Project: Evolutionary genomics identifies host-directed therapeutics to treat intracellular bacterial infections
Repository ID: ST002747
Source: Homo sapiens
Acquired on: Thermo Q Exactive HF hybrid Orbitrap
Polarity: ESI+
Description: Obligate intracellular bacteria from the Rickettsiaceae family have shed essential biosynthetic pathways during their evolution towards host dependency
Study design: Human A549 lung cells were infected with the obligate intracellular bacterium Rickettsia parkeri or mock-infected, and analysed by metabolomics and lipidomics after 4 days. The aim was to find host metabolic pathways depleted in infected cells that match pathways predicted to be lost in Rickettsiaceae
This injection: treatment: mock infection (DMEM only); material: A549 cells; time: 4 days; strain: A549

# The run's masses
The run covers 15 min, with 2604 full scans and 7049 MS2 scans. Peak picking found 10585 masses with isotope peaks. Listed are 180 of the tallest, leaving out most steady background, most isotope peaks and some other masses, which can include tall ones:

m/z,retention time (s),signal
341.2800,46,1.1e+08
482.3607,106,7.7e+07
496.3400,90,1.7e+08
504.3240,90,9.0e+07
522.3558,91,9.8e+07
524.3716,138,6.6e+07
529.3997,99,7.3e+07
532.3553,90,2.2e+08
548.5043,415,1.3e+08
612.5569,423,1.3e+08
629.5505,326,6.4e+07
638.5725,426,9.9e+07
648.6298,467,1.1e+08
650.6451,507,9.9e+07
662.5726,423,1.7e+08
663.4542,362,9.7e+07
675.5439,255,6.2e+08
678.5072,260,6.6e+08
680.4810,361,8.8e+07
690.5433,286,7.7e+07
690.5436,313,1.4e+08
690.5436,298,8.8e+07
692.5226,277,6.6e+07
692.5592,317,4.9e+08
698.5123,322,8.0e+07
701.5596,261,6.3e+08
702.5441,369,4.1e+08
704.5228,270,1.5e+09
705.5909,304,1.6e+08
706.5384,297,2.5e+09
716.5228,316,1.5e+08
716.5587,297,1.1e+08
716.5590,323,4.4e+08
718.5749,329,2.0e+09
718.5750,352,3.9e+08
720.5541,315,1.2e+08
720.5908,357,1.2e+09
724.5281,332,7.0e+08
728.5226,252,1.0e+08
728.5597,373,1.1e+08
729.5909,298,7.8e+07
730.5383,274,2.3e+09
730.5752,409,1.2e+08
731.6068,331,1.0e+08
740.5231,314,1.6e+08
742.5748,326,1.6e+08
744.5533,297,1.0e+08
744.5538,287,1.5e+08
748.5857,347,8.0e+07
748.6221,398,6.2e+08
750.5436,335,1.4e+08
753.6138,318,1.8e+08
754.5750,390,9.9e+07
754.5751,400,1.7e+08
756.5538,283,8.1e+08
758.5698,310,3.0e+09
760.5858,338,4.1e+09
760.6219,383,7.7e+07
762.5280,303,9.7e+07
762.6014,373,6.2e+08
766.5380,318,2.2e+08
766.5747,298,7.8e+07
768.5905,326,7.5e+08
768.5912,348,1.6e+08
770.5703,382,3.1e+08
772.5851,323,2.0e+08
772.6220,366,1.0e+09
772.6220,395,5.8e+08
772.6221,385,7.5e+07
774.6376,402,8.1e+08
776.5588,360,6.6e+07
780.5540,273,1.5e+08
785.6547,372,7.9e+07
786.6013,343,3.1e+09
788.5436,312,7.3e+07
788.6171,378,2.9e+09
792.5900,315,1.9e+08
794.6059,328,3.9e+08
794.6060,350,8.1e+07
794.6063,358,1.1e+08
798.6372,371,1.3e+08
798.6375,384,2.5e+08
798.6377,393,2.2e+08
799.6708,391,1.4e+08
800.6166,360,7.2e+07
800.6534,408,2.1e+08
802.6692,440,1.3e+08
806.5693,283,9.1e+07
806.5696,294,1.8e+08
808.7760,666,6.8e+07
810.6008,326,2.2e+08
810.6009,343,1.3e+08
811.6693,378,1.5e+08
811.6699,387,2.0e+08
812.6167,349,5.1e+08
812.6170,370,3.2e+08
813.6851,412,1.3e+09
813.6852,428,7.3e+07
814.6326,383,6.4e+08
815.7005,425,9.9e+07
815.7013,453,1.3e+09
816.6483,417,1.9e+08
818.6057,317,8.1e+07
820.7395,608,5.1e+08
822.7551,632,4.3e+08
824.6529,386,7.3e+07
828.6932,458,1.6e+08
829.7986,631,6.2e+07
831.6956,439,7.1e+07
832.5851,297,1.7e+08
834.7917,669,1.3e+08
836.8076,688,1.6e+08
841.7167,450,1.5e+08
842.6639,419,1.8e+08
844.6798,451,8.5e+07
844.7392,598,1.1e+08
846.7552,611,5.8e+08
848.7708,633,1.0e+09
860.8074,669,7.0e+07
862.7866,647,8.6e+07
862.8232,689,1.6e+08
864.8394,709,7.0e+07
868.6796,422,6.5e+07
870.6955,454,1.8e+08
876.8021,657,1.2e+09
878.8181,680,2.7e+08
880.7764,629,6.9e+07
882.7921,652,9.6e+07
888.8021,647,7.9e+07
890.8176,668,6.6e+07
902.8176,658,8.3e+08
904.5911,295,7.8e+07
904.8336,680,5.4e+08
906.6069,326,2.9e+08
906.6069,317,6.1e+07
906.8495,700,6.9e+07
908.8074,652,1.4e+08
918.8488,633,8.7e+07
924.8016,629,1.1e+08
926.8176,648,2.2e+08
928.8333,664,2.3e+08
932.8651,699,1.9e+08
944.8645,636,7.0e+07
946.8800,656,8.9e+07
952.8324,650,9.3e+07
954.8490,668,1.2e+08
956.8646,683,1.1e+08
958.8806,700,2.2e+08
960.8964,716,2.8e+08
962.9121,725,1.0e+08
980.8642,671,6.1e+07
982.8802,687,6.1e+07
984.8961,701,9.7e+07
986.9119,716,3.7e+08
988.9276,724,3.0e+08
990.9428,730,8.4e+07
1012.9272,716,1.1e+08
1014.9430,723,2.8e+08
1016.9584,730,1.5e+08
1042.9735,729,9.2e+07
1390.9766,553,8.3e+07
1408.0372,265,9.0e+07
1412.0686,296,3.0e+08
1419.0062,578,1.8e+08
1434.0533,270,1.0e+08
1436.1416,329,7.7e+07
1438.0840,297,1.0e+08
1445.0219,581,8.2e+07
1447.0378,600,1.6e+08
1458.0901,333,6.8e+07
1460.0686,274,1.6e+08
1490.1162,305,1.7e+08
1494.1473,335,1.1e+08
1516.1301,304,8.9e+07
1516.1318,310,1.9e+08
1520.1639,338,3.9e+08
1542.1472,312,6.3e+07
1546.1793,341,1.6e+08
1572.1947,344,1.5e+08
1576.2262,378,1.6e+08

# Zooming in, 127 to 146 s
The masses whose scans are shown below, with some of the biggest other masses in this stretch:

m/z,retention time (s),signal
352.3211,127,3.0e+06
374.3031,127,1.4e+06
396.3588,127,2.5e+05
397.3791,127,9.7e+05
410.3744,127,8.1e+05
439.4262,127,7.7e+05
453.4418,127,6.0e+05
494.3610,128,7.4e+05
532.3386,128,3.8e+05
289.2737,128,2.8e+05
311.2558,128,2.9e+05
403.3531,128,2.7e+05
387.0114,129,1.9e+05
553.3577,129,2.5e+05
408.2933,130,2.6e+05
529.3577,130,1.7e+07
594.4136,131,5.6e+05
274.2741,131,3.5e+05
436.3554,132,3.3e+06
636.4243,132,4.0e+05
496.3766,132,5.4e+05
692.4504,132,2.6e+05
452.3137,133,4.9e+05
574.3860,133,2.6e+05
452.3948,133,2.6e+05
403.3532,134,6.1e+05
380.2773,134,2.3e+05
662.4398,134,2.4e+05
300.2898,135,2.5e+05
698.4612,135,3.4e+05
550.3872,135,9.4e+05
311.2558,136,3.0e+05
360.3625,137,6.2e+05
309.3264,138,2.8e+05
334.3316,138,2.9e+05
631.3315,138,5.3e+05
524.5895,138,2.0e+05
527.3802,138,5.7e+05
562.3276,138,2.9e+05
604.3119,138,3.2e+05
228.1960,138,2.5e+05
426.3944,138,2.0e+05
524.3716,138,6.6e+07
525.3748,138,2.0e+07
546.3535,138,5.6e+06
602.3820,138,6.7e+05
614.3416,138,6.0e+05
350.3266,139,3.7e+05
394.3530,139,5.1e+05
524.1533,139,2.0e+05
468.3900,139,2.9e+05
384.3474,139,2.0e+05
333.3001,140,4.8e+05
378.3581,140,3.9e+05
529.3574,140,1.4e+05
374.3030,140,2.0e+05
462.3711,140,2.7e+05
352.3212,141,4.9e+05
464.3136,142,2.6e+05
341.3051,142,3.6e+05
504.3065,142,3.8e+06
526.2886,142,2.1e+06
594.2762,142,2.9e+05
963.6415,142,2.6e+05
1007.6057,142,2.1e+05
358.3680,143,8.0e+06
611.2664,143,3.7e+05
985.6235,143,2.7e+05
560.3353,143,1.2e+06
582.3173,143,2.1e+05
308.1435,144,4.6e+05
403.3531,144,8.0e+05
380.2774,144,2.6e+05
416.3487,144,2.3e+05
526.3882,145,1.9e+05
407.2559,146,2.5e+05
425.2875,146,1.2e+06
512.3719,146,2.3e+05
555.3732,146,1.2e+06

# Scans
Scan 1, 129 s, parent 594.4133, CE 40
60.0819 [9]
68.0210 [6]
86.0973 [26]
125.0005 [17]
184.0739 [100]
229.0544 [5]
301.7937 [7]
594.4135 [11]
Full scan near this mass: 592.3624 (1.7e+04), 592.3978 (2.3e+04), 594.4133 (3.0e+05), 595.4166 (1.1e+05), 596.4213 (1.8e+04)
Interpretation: Likely formula C30H60NO8P ([M+H]+, ion C30H61NO8P+). Likely class: Glycerophospholipids.
Assigned peaks:
  60.0819: C3H10N+
  86.0973: C5H12N+
  125.0005: C2H6O4P+
  184.0739: C5H15NO4P+
  594.4135: C30H61NO8P+ precursor

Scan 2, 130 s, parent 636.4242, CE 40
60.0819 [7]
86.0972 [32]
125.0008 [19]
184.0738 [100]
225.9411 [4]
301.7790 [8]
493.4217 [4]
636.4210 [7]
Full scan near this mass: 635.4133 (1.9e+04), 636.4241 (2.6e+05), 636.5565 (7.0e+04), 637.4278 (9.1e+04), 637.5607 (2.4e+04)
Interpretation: The ion is C32H63NO9P+. Likely class: Glycerophospholipids.
Assigned peaks:
  60.0819: C3H10N+
  86.0972: C5H12N+
  125.0008: C2H6O4P+
  184.0738: C5H15NO4P+
  636.4210: C32H63NO9P+ precursor

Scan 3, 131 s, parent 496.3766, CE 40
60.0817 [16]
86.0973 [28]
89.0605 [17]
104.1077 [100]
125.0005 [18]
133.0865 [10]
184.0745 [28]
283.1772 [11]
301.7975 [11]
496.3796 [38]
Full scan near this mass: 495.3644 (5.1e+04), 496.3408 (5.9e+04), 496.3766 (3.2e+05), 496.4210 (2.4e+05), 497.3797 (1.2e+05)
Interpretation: A weak lead: LPC O-17:0, C25H54NO6P, [M+H]+.
Assigned peaks:
  60.0817: C3H10N+
  86.0973: C5H12N+
  104.1077: C5H14NO+
  125.0005: C2H6O4P+
  184.0745: C5H15NO4P+
  496.3796: C25H55NO6P+ precursor

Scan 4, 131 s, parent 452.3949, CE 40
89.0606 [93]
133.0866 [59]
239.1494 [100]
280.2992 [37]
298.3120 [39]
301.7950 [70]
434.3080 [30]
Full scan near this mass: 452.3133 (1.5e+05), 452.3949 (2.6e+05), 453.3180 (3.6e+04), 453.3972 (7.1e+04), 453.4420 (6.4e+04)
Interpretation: Likely formula C24H50O6 ([M+NH4]+, ion C24H54NO6+).

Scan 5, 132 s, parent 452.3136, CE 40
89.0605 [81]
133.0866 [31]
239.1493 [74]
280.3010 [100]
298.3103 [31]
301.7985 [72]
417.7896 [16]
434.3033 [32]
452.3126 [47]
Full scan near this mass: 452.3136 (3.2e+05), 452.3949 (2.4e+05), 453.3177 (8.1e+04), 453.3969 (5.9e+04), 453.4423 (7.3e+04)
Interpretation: Fragments with one fitting formula: 133.0866 C6H13O3+, 89.0605 C4H9O2+. Often a marker: 133.0866 (polyethylene glycol unit), 89.0605 (polyethylene glycol unit); isomers are possible.

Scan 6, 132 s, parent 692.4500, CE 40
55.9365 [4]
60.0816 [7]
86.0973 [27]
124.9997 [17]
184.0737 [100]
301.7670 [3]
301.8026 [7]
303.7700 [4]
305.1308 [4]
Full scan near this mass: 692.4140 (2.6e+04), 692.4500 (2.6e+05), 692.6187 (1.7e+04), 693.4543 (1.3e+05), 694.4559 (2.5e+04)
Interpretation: Ion formula probably C35H67NO10P+.
Assigned peaks:
  60.0816: C3H10N+
  86.0973: C5H12N+
  124.9997: C2H6O4P+
  184.0737: C5H15NO4P+

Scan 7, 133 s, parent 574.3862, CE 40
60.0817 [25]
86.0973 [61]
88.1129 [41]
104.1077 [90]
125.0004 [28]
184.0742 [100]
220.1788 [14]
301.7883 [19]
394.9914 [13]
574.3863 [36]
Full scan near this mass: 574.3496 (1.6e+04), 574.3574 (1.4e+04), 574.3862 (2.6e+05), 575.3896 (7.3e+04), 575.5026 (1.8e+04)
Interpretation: LPC 22:3, C30H56NO7P, [M+H]+; lysophosphatidylcholine by its class-specific fragments.
Assigned peaks:
  60.0817: C3H10N+
  86.0973: C5H12N+
  88.1129: C5H14N+
  104.1077: C5H14NO+
  125.0004: C2H6O4P+
  184.0742: C5H15NO4P+
  574.3863: C30H57NO7P+ precursor

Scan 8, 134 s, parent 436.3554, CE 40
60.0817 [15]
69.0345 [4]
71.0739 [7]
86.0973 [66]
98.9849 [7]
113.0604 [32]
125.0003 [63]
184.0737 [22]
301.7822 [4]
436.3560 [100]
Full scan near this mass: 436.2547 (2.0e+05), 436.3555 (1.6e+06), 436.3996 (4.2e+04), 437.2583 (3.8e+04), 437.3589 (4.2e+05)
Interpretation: Tentatively 2-[hydroxy(octadecoxy)phosphoryl]oxyethyl-trimethylazanium, CCCCCCCCCCCCCCCCCCOP(=O)([O-])OCC[N+](C)(C)C or a related isomer (C23H50NO4P, [M+H]+). Likely class: Organonitrogen compounds.
Assigned peaks:
  60.0817: C3H10N+
  69.0345: C4H5O+
  86.0973: C5H12N+
  98.9849: H4O4P+
  125.0003: C2H6O4P+
  184.0737: C5H15NO4P+
  436.3560: C23H51NO4P+ precursor

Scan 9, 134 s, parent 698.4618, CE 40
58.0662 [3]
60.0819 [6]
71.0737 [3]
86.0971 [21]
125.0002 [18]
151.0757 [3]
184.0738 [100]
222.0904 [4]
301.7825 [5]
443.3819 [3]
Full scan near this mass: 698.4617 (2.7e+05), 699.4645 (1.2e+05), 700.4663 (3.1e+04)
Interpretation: Fragments with one fitting formula: 86.0971 C5H12N+.

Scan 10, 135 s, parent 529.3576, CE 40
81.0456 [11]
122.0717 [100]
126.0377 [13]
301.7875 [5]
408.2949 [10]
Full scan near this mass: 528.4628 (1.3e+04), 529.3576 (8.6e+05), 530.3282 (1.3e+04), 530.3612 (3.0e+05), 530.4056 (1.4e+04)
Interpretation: Likely formula C30H49N4O2S ([M]+, ion C30H49N4O2S+). Likely class: Diazines.
Ranked candidates for C30H49N4O2S [M]+:
  CCCCCCCCC=CCCCCCCCC(=O)OCCc1sc[n+](Cc2cnc(C)nc2N)c1C (in silico), p=14%
  something else, p=86%
Assigned peaks:
  81.0456: C4H5N2+
  122.0717: C6H8N3+
  126.0377: C6H8NS+
  408.2949: C24H42NO2S+

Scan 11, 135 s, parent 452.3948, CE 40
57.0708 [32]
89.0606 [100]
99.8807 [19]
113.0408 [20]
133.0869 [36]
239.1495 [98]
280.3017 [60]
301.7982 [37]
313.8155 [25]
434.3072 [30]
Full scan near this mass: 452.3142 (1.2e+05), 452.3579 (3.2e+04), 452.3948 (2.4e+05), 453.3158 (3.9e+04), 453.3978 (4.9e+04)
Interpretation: Tentatively CCCCCCCCCCCCCCOCCOCCOCCOCCOCCO or a related isomer (C24H50O6, [M+NH4]+).

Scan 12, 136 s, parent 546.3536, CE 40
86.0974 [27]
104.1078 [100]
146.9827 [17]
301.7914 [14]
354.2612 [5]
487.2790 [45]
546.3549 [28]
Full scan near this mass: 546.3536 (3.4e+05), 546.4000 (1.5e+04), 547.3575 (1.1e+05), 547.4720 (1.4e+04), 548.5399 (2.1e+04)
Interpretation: A weak lead: LPC 18:0, C26H54NO7P, [M+Na]+.
Assigned peaks:
  86.0974: C5H12N+
  104.1078: C5H14NO+
  146.9827: C2H5NaO4P+
  546.3549: C26H54NNaO7P+ precursor

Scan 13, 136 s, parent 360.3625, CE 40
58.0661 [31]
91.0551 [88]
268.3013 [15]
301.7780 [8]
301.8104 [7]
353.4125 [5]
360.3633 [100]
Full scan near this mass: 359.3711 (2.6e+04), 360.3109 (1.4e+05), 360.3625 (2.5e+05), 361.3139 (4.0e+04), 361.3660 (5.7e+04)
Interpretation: The ion is C25H46N+.
Assigned peaks:
  58.0661: C3H8N+
  91.0551: C7H7+
  268.3013: C18H38N+ (C7H8 lost)
  360.3633: C25H46N+ precursor

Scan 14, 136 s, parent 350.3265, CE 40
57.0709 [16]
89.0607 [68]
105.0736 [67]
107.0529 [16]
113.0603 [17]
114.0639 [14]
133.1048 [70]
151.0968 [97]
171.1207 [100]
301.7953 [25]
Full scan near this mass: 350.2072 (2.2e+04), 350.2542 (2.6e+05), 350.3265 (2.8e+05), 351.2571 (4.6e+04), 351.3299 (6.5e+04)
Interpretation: The ion is C19H44NO4+. This scan alone may not settle the call. Much of the strong signal is not assigned to this ion. The spectrum may be mixed.

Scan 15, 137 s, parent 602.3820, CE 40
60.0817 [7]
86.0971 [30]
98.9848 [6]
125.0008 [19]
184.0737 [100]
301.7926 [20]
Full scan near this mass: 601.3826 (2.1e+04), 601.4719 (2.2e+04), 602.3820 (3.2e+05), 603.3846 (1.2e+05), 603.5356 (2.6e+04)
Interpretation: Ion formula probably C31H57NO8P+.
Assigned peaks:
  60.0817: C3H10N+
  86.0971: C5H12N+
  98.9848: H4O4P+
  125.0008: C2H6O4P+
  184.0737: C5H15NO4P+

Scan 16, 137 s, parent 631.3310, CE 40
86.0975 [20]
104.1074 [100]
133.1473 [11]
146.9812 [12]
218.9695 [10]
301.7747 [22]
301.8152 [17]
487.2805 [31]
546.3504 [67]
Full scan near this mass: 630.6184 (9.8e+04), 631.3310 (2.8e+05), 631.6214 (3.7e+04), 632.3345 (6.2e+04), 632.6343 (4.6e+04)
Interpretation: Fragments with one fitting formula: 104.1074 C5H14NO+, 86.0975 C5H12N+. Often a marker: 104.1074 (choline), 86.0975 (leucine or isoleucine immonium); isomers are possible.

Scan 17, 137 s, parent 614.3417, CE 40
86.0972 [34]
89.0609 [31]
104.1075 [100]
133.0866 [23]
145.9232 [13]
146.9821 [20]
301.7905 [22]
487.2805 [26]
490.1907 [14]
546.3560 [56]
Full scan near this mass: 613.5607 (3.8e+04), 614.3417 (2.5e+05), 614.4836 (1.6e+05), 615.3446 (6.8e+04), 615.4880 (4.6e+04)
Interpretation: Fragments with one fitting formula: 133.0866 C6H13O3+, 104.1075 C5H14NO+, 86.0972 C5H12N+. Often a marker: 133.0866 (polyethylene glycol unit), 104.1075 (choline), 86.0972 (leucine or isoleucine immonium); isomers are possible.

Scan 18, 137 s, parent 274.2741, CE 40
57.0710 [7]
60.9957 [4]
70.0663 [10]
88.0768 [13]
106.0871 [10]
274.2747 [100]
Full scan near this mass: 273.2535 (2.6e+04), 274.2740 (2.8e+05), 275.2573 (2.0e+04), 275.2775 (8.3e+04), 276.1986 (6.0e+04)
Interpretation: Tentatively Lauryldiethanolamine, CCCCCCCCCCCCN(CCO)CCO or a related isomer (C16H35NO2, [M+H]+).
Assigned peaks:
  57.0710: C4H9+
  70.0663: C4H8N+
  88.0768: C4H10NO+
  106.0871: C4H12NO2+
  274.2747: C16H36NO2+ precursor

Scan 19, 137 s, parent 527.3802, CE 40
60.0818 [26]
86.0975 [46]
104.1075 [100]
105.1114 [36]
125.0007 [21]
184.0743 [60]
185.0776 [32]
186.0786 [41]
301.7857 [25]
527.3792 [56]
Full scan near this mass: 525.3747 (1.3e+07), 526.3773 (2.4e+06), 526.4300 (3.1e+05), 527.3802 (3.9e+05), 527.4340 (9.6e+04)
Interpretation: Fragments with one fitting formula: 104.1075 C5H14NO+, 86.0975 C5H12N+. Often a marker: 104.1075 (choline); isomers are possible.

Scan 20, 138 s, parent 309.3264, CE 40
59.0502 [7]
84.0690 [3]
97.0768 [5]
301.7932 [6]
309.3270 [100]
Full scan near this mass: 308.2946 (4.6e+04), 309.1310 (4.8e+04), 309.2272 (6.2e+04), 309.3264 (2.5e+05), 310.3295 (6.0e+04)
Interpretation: Ion formula probably C20H41N2+.

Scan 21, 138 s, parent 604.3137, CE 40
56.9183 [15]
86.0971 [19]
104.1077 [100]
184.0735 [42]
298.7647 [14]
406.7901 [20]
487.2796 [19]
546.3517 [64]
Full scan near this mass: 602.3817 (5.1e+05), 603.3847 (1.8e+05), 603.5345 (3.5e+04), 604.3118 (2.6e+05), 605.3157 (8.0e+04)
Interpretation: Fragments with one fitting formula: 104.1077 C5H14NO+, 86.0971 C5H12N+. Often a marker: 104.1077 (choline); isomers are possible.

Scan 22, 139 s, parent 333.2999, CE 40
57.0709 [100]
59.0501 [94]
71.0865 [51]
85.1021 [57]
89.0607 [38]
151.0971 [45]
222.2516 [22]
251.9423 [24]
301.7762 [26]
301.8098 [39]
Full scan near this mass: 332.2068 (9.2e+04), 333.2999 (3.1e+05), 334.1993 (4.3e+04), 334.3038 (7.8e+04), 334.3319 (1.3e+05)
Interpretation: Likely formula C19H40O4 ([M+H]+, ion C19H41O4+).
Assigned peaks:
  57.0709: C4H9+
  59.0501: C3H7O+
  71.0865: C5H11+
  85.1021: C6H13+
  151.0971: C6H15O4+

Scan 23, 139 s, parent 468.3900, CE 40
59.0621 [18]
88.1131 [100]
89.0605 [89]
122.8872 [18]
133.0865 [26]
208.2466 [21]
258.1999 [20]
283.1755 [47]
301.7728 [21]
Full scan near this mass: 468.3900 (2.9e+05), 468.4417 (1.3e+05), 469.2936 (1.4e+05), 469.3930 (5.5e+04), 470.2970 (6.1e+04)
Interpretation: Ion formula probably C24H54NO7+.

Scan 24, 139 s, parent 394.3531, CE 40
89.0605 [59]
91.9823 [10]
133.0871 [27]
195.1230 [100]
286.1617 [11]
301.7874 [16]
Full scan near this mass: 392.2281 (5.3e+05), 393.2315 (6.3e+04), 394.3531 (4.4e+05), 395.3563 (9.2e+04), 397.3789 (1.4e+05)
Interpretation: Likely formula C21H44O5 ([M+NH4]+, ion C21H48NO5+). Likely class: Organooxygen compounds. This scan alone may not settle the call.
Ranked candidates for C21H44O5 [M+NH4]+:
  2-[2-[2-(2-tridecoxyethoxy)ethoxy]ethoxy]ethanol, CCCCCCCCCCCCCOCCOCCOCCOCCO, p=14%
  CCCCCCCCCCCC(C)OCCOCCOCCOCCO (in silico), p=3%
  something else, p=83%
Assigned peaks:
  195.1230: C8H19O5+

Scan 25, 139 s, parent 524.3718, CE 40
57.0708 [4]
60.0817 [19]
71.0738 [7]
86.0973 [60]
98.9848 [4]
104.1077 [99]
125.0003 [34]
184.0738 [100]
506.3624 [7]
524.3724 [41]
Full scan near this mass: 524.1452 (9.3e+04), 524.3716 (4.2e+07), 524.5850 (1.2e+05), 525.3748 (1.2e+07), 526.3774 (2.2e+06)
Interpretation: Appears at about the same time as scan 12, and together they fit one molecule, C26H54NO7P, as [M+Na]+ there and [M+H]+ here. LPC 18:0, C26H54NO7P, [M+H]+; lysophosphatidylcholine by its class-specific fragments.
Assigned peaks:
  60.0817: C3H10N+
  86.0973: C5H12N+
  104.1077: C5H14NO+
  125.0003: C2H6O4P+
  184.0738: C5H15NO4P+
  506.3624: C26H53NO6P+ (H2O lost)
  524.3724: C26H55NO7P+ precursor

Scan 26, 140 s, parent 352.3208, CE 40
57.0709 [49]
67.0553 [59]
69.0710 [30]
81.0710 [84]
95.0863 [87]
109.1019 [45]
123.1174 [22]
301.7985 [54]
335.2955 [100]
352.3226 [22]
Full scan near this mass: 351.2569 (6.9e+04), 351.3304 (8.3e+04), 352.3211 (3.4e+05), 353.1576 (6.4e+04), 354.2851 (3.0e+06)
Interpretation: The ion is C22H42NO2+. Likely class: Fatty Acyls.
Assigned peaks:
  57.0709: C4H9+
  67.0553: C5H7+
  69.0710: C5H9+
  81.0710: C6H9+
  95.0863: C7H11+
  109.1019: C8H13+
  123.1174: C9H15+
  352.3226: C22H42NO2+ precursor

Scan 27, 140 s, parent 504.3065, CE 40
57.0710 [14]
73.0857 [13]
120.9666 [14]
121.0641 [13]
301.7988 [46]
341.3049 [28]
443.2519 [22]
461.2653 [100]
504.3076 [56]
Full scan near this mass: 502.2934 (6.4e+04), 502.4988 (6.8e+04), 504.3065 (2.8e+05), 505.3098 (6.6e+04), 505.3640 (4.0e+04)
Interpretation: The ion is C23H48NNaO7P+. This scan alone may not settle the call.

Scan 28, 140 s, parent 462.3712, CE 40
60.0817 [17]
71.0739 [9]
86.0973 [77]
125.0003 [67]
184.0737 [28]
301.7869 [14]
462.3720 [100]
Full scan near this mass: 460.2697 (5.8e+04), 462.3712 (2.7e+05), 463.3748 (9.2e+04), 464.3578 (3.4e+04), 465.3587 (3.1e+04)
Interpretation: The ion is C25H53NO4P+.
Assigned peaks:
  60.0817: C3H10N+
  86.0973: C5H12N+
  125.0003: C2H6O4P+
  184.0737: C5H15NO4P+
  462.3720: C25H53NO4P+ precursor

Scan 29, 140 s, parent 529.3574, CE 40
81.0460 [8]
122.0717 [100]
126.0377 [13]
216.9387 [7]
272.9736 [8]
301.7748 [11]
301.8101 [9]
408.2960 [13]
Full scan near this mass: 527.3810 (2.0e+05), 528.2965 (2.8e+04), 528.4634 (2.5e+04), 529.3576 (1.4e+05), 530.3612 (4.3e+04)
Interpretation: Likely formula C30H49N4O2S ([M]+, ion C30H49N4O2S+). Likely class: Diazines.
Ranked candidates for C30H49N4O2S [M]+:
  CCCCCCCCC=CCCCCCCCC(=O)OCCc1sc[n+](Cc2cnc(C)nc2N)c1C (in silico), p=14%
  something else, p=86%
Assigned peaks:
  81.0460: C4H5N2+
  122.0717: C6H8N3+
  126.0377: C6H8NS+
  408.2960: C24H42NO2S+

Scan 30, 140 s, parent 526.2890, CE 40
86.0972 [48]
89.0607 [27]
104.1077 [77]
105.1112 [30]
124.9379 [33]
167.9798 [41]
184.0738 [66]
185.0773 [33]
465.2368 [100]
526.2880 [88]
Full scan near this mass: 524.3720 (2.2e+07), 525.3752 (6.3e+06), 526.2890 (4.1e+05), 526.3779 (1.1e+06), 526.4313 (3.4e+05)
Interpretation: Appears at about the same time as scan 27, and together they fit one molecule, C23H48NO7P, as [M+Na]+ there and [M+2Na-H]+ here. Without that clue: Fragments with one fitting formula: 104.1077 C5H14NO+, 89.0607 C4H9O2+, 86.0972 C5H12N+. Often a marker: 104.1077 (choline), 89.0607 (polyethylene glycol unit); isomers are possible. The spectrum may be mixed.

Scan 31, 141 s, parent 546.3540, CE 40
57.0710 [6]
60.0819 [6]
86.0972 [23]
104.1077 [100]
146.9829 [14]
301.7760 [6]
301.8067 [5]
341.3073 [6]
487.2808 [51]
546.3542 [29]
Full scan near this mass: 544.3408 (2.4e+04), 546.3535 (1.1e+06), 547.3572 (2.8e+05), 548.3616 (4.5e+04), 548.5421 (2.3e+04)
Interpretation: Appears at about the same time as scan 25, and together they fit one molecule, C26H54NO7P, as [M+H]+ there and [M+Na]+ here. The ion is then C26H54NNaO7P+.
Assigned peaks:
  57.0710: C4H9+
  60.0819: C3H10N+
  86.0972: C5H12N+
  104.1077: C5H14NO+
  146.9829: C2H5NaO4P+
  341.3073: C21H41O3+
  546.3542: C26H54NNaO7P+ precursor

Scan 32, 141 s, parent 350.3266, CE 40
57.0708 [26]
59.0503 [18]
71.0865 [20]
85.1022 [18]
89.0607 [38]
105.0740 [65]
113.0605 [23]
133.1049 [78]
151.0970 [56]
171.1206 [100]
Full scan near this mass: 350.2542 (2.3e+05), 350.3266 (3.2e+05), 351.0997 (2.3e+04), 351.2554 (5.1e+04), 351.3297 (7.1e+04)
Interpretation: The ion is C19H44NO4+. Much of the strong signal is not assigned to this ion.

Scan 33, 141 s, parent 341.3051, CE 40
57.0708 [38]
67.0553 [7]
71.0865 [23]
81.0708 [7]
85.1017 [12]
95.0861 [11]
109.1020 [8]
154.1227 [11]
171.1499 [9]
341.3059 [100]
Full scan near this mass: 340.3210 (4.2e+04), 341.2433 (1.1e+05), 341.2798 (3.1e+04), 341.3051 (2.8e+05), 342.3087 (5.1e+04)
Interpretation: Probably MG 18:0, C21H42O4, as [M+H-H2O]+.
Assigned peaks:
  57.0708: C4H9+
  67.0553: C5H7+
  71.0865: C5H11+
  81.0708: C6H9+
  85.1017: C6H13+
  95.0861: C7H11+
  109.1020: C8H13+
  341.3059: C21H41O3+ precursor

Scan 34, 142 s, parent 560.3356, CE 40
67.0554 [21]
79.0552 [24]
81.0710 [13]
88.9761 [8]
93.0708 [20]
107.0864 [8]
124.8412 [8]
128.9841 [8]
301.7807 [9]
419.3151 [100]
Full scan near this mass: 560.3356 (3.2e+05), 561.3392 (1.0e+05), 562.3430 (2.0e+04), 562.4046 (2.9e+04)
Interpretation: The ion is C28H51NO8P+.

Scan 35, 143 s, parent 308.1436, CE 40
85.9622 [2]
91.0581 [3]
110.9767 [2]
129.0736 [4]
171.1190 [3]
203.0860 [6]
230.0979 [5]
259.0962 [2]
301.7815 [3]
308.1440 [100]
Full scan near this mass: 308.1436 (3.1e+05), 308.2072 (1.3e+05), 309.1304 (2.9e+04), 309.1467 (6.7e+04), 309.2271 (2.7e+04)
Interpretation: [M+H]+ of C23H17N; best candidate, uncertain: 2,4,6-Triphenylpyridine, c1ccc(-c2cc(-c3ccccc3)nc(-c3ccccc3)c2)cc1.

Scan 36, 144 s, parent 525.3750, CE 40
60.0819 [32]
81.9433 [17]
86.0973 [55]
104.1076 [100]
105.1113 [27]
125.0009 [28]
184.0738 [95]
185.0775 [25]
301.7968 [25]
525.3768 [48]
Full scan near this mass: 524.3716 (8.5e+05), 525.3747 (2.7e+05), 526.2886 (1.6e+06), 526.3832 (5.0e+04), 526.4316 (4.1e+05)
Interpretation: The ion is C26H55NO7P+. The selected precursor is its M+1 isotope peak.

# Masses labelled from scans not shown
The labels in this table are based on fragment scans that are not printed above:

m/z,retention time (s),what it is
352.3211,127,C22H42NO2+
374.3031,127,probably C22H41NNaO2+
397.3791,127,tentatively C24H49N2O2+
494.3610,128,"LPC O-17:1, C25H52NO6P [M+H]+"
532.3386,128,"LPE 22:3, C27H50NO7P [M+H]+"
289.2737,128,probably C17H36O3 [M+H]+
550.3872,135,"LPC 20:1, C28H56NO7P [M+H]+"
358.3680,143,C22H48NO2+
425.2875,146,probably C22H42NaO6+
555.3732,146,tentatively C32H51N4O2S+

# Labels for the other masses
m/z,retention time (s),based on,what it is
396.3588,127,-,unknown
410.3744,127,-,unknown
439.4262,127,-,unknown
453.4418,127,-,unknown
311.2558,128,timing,probably [M+Na]+ of the molecule that gives 289.2737 (C17H36O3)
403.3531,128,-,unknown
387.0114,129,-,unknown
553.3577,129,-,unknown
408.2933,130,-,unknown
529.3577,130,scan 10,probably C30H49N4O2S [M]+
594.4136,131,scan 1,probably C30H60NO8P [M+H]+
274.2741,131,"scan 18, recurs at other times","tentatively Lauryldiethanolamine or an isomer, C16H35NO2 [M+H]+, usually a lab contaminant (perhaps background, or a peak's tail)"
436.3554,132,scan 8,"tentatively 2-[hydroxy(octadecoxy)phosphoryl]oxyethyl-trimethylazanium or an isomer, C23H50NO4P [M+H]+, usually a lab contaminant"
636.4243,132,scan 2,C32H63NO9P+
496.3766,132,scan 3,"tentatively LPC O-17:0, C25H54NO6P [M+H]+"
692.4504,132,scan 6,tentatively C35H67NO10P+
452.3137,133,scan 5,unknown
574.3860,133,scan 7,"LPC 22:3, C30H56NO7P [M+H]+"
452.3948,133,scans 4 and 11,"tentatively CCCCCCCCCCCCCCOCCOCCOCCOCCOCCO or an isomer, C24H50O6 [M+NH4]+, usually a lab contaminant"
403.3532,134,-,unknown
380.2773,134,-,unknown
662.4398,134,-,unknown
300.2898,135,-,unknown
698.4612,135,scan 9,unknown
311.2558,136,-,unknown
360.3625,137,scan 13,C25H46N+
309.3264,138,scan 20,tentatively C20H41N2+
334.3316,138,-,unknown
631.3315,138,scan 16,unknown
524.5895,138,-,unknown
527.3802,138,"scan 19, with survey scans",probably an isotope peak of 524.3716
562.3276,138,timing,probably [M+K]+ of the molecule that gives 524.3716 (LPC 18:0)
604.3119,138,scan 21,unknown
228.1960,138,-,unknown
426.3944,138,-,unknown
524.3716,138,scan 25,"LPC 18:0, C26H54NO7P [M+H]+"
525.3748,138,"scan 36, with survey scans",probably an isotope peak of 524.3716
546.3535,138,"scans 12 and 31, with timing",probably [M+Na]+ of the molecule that gives 524.3716 (LPC 18:0)
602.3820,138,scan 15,tentatively C31H57NO8P+
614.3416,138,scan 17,unknown
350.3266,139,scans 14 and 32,probably C19H44NO4+ (the spectrum may be mixed)
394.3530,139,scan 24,probably C21H44O5 [M+NH4]+
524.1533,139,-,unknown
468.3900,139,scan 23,tentatively C24H54NO7+
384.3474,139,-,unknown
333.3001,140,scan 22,probably C19H40O4 [M+H]+
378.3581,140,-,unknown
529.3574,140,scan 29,probably C30H49N4O2S [M]+
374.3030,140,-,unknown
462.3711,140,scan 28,C25H53NO4P+
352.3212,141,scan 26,C22H42NO2+
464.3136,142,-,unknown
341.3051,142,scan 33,"likely MG 18:0, C21H42O4 [M+H-H2O]+"
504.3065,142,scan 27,"probably C23H48NNaO7P+, which with 526.2886, 963.6415 and 985.6235 fits [M+Na]+ of C23H48NO7P"
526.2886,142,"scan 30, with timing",probably [M+2Na-H]+ of the molecule that gives 504.3065 (C23H48NO7P)
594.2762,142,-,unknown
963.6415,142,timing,probably [2M+H]+ of the molecule that gives 504.3065 (C23H48NO7P)
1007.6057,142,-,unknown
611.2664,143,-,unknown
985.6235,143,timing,probably [2M+Na]+ of the molecule that gives 504.3065 (C23H48NO7P)
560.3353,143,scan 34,probably C28H51NO8P+
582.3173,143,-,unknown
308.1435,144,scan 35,"tentatively 2,4,6-Triphenylpyridine, C23H17N [M+H]+"
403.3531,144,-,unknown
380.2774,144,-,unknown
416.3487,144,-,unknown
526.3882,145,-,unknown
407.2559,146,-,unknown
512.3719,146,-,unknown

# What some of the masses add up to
- At 128 s, 2 masses probably come from one molecule, C17H36O3: 289.2737 [M+H]+ and 311.2558 [M+Na]+.
- At 138 s, 3 masses probably come from one molecule, LPC 18:0 (C26H54NO7P): 524.3716 [M+H]+, 546.3535 [M+Na]+ and 562.3276 [M+K]+.
- At 142 s, 4 masses probably come from one molecule, C23H48NO7P: 504.3065 [M+Na]+, 526.2886 [M+2Na-H]+, 963.6415 [2M+H]+ and 985.6235 [2M+Na]+.